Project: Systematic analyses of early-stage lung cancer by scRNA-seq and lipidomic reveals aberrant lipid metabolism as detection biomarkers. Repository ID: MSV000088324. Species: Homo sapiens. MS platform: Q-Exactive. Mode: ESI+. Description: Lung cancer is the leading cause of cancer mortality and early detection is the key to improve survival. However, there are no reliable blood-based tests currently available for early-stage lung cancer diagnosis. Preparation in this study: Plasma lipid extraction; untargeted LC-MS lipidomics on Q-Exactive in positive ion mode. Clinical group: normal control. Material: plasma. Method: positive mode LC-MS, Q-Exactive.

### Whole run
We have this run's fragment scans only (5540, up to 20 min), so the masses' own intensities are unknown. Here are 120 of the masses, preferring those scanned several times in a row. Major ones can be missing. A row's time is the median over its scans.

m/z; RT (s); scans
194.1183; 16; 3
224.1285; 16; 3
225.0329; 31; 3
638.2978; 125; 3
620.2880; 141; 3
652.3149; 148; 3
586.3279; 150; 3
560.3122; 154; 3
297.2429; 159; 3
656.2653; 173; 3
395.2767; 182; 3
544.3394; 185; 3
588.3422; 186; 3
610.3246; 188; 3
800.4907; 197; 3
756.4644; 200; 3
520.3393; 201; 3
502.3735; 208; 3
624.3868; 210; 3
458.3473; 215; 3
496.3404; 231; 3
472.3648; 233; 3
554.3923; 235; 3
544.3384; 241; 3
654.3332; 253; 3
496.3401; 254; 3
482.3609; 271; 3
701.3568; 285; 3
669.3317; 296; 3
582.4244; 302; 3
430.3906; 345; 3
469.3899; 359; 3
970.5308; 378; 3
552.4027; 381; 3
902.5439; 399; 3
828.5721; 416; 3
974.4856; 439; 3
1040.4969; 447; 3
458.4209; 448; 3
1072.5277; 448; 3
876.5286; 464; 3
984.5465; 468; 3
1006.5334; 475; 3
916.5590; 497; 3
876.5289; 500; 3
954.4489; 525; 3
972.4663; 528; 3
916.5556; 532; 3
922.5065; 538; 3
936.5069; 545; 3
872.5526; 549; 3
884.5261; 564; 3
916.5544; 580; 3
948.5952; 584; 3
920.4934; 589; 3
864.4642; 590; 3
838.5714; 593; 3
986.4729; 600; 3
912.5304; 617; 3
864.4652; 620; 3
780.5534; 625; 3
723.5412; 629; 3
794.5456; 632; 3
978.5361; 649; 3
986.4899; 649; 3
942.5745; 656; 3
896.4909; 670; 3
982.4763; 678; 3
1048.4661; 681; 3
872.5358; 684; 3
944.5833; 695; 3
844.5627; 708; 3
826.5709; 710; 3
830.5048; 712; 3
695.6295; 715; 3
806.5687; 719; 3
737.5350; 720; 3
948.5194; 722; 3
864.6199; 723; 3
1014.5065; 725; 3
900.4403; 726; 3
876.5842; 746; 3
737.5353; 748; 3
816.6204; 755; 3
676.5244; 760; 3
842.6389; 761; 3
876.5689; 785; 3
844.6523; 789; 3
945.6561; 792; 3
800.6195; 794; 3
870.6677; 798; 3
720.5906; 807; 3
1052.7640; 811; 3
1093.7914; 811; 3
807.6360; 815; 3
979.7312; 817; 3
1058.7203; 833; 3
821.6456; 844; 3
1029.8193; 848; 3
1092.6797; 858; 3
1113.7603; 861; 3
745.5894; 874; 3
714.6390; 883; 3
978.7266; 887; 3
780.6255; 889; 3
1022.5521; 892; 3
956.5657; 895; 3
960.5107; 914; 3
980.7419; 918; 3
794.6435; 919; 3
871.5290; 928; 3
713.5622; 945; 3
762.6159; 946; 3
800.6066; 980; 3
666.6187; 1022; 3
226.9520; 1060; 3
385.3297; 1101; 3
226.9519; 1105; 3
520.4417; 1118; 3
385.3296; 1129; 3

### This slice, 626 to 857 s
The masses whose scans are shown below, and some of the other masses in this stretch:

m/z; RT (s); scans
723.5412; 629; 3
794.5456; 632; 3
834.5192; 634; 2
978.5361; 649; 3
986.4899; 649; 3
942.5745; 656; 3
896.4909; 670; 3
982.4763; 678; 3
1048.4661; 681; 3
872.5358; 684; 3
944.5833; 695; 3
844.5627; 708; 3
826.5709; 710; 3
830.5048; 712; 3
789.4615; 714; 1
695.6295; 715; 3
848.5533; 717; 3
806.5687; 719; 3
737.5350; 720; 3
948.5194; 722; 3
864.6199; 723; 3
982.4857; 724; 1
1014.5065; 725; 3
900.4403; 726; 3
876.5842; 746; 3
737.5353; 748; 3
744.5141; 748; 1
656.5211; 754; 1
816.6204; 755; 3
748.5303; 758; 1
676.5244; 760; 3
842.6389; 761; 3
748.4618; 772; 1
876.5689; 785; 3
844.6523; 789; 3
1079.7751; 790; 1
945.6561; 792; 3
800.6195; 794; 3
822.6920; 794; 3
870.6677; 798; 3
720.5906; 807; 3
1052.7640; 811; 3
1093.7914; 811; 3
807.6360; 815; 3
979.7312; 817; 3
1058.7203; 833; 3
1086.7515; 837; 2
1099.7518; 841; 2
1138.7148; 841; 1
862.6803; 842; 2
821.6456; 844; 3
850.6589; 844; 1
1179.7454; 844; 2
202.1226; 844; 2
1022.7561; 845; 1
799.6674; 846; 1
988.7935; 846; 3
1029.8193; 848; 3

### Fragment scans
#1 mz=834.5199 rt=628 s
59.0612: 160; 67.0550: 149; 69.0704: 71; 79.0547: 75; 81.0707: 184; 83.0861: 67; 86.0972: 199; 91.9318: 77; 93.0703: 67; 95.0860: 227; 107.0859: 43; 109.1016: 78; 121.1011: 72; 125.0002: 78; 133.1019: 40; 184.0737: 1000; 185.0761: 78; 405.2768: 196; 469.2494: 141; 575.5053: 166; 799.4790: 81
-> By mass alone: 95.0860 C7H11+, 86.0972 C5H12N+, 81.0707 C6H9+, 67.0550 C5H7+, 59.0612 C2H7N2+. No confident formula. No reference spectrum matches.

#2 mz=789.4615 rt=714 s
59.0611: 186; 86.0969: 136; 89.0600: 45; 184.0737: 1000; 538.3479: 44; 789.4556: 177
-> By mass alone: 86.0969 C5H12N+, 59.0611 C2H7N2+. No confident formula. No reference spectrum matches.

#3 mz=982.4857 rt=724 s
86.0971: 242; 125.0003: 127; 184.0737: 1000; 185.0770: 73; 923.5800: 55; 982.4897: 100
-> Tentative composition C49H79KNNaO13P+. This ion alone may not settle the call. Confidence 0.56.

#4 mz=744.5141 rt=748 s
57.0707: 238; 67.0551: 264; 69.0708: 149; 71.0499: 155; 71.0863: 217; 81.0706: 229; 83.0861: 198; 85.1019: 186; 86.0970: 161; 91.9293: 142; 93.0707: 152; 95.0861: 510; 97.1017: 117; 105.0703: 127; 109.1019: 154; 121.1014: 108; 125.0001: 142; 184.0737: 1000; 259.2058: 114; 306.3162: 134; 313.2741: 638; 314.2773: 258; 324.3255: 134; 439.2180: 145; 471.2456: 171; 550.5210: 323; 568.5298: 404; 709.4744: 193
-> By mass alone: 95.0861 C7H11+, 81.0706 C6H9+, 71.0863 C5H11+, 67.0551 C5H7+, 57.0707 C4H9+. Tentative formulas, best first: C40H75NO9P+ 0.21. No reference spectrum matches.

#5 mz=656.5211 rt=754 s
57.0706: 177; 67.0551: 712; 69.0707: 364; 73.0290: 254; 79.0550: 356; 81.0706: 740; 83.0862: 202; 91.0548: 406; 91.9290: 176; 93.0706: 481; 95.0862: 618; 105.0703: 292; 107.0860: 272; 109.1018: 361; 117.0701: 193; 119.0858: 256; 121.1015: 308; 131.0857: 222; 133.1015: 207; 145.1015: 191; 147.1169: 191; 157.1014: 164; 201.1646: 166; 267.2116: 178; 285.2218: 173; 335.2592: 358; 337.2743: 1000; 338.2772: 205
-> Fragment formulas: 337.2743 C21H37O3+, 95.0862 C7H11+, 81.0706 C6H9+, 67.0551 C5H7+. Lipid: DG 38:7 (C41H66O5, [M+NH4]+). Only the total of carbons and double bonds is known.

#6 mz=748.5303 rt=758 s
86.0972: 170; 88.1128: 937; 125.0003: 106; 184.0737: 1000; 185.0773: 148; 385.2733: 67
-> Fragments: 125.0003 C2H6O4P+, 88.1128 C5H14N+, 86.0972 C5H12N+. Level 4: C43H75NO7P+.

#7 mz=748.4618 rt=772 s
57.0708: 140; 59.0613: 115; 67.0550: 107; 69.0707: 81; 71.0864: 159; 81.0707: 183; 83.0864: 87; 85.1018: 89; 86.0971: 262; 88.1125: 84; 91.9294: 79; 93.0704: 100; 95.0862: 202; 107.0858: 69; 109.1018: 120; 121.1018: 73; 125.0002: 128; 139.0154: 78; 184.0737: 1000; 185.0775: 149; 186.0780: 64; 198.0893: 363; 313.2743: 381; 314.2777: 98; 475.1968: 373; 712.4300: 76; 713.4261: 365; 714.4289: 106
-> Neutral losses: H2O + NH3 to 713.4261. By mass alone: 95.0862 C7H11+, 86.0971 C5H12N+, 81.0707 C6H9+, 71.0864 C5H11+, 57.0708 C4H9+. No confident formula. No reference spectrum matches.

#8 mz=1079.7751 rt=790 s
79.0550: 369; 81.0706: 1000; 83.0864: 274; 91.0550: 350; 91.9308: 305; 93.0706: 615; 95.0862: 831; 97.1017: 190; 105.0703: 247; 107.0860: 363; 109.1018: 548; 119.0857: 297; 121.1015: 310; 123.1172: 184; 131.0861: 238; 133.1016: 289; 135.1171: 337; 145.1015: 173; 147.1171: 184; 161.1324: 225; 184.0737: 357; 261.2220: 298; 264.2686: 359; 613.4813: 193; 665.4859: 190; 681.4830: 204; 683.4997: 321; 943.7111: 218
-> By mass alone: 109.1018 C8H13+, 95.0862 C7H11+, 93.0706 C7H9+, 81.0706 C6H9+, 79.0550 C6H7+. No confident formula. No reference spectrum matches.

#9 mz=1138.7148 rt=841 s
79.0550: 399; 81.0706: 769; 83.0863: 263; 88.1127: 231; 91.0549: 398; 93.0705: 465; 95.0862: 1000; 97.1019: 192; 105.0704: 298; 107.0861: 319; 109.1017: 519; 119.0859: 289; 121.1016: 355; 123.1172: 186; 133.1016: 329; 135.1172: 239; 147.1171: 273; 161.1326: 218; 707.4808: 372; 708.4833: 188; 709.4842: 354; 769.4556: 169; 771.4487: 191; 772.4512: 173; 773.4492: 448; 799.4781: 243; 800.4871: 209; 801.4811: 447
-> By mass alone: 109.1017 C8H13+, 95.0862 C7H11+, 93.0705 C7H9+, 81.0706 C6H9+, 79.0550 C6H7+. No confident formula. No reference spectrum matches.

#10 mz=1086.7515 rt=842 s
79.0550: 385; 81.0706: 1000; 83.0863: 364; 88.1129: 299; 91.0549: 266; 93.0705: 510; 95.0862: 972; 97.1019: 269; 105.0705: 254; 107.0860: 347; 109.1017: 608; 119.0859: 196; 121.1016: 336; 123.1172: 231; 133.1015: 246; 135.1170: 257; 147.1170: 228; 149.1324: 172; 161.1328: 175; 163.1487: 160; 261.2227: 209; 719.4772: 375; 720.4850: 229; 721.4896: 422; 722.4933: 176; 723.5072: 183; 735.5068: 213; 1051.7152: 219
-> Neutral losses: H2O + NH3 to 1051.7152. By mass alone: 109.1017 C8H13+, 95.0862 C7H11+, 93.0705 C7H9+, 81.0706 C6H9+, 79.0550 C6H7+. No confident formula. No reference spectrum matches.

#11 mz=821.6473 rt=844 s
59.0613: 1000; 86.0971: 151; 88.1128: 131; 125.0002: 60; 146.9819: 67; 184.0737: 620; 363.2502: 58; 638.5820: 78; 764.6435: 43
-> Fragments: 88.1128 C5H14N+, 86.0971 C5H12N+, 59.0613 C2H7N2+. Likely formula C46H91N2O6P ([M+Na]+, ion C46H91N2NaO6P+). Confidence 0.89.

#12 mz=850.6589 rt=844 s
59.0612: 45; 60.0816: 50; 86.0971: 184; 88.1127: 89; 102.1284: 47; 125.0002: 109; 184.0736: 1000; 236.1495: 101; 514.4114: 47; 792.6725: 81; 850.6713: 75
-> Fragments: 514.4114 C29H56NO6+, 236.1495 C10H22NO5+, 102.1284 C6H16N+, 88.1127 C5H14N+. Level 3: DGTS 43:8 | C53H87NO7 | [M+H]+. Sum composition; the individual chains are not resolved.

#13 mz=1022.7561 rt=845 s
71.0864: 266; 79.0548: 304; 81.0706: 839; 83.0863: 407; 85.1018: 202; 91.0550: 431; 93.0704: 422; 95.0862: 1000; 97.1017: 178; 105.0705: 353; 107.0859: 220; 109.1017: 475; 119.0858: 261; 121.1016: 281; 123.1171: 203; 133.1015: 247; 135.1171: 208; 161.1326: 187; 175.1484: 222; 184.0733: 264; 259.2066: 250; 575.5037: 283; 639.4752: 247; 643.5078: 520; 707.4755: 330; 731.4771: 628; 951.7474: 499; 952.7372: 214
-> By mass alone: 109.1017 C8H13+, 95.0862 C7H11+, 93.0704 C7H9+, 91.0550 C7H7+, 81.0706 C6H9+. Often a marker: 91.0550 (benzyl or tropylium); isomers are possible. No confident formula. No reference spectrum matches.

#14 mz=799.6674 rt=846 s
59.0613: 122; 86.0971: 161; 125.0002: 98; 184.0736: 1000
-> Elutes with scan 11, and together they fit one molecule, C46H91N2O6P, as [M+Na]+ there and [M+H]+ here. Fragment formulas: 86.0971 C5H12N+, 59.0613 C2H7N2+. [M+H]+ of SM 41:2;O2, C46H91N2O6P (rule-based lipid annotation). Only the total of carbons and double bonds is known.

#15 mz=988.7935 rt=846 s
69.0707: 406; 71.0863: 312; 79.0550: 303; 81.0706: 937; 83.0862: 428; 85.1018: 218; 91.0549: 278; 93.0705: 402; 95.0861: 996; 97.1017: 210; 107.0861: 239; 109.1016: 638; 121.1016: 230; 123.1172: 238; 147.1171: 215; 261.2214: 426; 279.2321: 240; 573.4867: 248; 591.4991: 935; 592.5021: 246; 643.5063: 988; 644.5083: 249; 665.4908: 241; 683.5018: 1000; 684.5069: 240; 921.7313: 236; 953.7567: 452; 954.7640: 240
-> Neutral losses: H2O + NH3 to 953.7567. By mass alone: 109.1016 C8H13+, 95.0861 C7H11+, 83.0862 C6H11+, 81.0706 C6H9+, 69.0707 C5H9+. No confident formula. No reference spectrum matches.

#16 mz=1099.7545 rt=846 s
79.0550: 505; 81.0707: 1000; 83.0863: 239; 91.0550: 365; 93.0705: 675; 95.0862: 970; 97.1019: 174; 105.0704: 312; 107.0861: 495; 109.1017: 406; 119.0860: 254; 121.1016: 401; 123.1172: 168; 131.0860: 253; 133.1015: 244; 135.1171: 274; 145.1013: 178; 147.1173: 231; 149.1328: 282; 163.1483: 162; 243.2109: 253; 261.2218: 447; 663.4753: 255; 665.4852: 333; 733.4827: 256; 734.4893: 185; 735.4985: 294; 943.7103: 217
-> By mass alone: 107.0861 C8H11+, 95.0862 C7H11+, 93.0705 C7H9+, 81.0707 C6H9+, 79.0550 C6H7+. No confident formula. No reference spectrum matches.

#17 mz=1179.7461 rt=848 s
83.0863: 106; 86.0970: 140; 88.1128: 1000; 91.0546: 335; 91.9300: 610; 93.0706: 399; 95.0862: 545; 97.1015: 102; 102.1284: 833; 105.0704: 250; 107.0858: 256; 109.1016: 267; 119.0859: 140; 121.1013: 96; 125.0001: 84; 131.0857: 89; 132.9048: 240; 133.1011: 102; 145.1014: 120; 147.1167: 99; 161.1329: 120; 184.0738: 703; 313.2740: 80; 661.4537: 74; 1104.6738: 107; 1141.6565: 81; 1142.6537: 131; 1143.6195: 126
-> By mass alone: 102.1284 C6H16N+, 95.0862 C7H11+, 93.0706 C7H9+, 91.0546 C7H7+, 88.1128 C5H14N+. Often a marker: 91.0546 (benzyl or tropylium); isomers are possible. No confident formula. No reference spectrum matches.

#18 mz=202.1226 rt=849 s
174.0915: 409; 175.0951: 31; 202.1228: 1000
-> Neutral losses: C2H4 to 174.0915. Tentatively 6-ethoxy-2,4-dimethylquinoline, CCOc1ccc2nc(C)cc(C)c2c1 (C13H15NO, [M+H]+). Confidence 0.66.
Chance of each structure for C13H15NO [M+H]+:
- 0.66 6-ethoxy-2,4-dimethylquinoline, CCOc1ccc2nc(C)cc(C)c2c1
- 0.34 not listed

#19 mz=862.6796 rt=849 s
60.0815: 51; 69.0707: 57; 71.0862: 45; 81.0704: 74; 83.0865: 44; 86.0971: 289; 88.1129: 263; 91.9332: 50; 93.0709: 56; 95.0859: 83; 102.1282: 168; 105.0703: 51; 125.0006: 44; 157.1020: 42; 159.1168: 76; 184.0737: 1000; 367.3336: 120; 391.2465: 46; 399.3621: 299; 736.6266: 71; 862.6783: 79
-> Tentative composition C48H94N3NaO6P+. This ion alone may not settle the call. Confidence 0.61.

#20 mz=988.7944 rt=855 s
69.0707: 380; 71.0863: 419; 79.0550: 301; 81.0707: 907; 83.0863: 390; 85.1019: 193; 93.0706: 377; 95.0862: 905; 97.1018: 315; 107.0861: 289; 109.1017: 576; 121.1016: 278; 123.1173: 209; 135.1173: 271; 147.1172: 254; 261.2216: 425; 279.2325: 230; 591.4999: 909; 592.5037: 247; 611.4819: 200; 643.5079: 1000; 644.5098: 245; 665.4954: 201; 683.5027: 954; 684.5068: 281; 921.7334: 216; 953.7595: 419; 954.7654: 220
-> Neutral losses: H2O + NH3 to 953.7595. By mass alone: 109.1017 C8H13+, 95.0862 C7H11+, 83.0863 C6H11+, 81.0707 C6H9+, 71.0863 C5H11+. No confident formula. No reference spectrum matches.

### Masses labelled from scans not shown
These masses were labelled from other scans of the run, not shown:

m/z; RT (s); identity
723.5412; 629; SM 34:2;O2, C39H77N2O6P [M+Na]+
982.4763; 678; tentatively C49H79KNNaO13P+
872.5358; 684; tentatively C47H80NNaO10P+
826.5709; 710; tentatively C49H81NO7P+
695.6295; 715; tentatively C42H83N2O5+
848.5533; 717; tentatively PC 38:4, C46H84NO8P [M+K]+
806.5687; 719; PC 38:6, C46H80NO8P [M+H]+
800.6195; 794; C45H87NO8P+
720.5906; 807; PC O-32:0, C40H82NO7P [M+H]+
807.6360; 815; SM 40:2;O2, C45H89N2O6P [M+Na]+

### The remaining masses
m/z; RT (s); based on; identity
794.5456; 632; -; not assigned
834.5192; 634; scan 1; not assigned
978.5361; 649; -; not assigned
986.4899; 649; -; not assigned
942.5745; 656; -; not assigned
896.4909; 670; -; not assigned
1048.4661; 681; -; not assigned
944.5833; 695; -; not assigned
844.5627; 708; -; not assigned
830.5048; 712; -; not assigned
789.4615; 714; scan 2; not assigned
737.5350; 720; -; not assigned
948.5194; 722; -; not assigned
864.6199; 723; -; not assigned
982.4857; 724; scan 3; tentatively C49H79KNNaO13P+
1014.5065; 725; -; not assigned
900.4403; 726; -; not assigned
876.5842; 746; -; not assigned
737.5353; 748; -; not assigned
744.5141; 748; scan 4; not assigned
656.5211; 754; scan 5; DG 38:7, C41H66O5 [M+NH4]+
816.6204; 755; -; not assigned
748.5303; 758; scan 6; C43H75NO7P+
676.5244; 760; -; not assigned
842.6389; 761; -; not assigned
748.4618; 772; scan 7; not assigned
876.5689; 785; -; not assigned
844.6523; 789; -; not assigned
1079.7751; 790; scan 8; not assigned
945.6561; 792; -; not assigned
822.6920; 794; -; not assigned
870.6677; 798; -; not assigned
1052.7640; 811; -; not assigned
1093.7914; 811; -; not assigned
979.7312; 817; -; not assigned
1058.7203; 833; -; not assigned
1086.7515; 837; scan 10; not assigned
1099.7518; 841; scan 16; not assigned
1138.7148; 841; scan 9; not assigned
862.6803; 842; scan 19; tentatively C48H94N3NaO6P+
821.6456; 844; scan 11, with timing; probably [M+Na]+ of the molecule that gives 799.6674 (SM 41:2;O2)
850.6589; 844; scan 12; DGTS 43:8, C53H87NO7 [M+H]+
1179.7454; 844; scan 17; not assigned
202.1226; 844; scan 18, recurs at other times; tentatively 6-ethoxy-2,4-dimethylquinoline, C13H15NO [M+H]+ (perhaps background, or a peak's tail)
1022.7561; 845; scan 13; not assigned
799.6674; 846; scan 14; SM 41:2;O2, C46H91N2O6P [M+H]+
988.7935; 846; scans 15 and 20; not assigned
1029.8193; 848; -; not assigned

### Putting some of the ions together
- At 846 s, 2 masses probably come from one molecule, SM 41:2;O2 (C46H91N2O6P): 799.6674 [M+H]+ and 821.6456 [M+Na]+.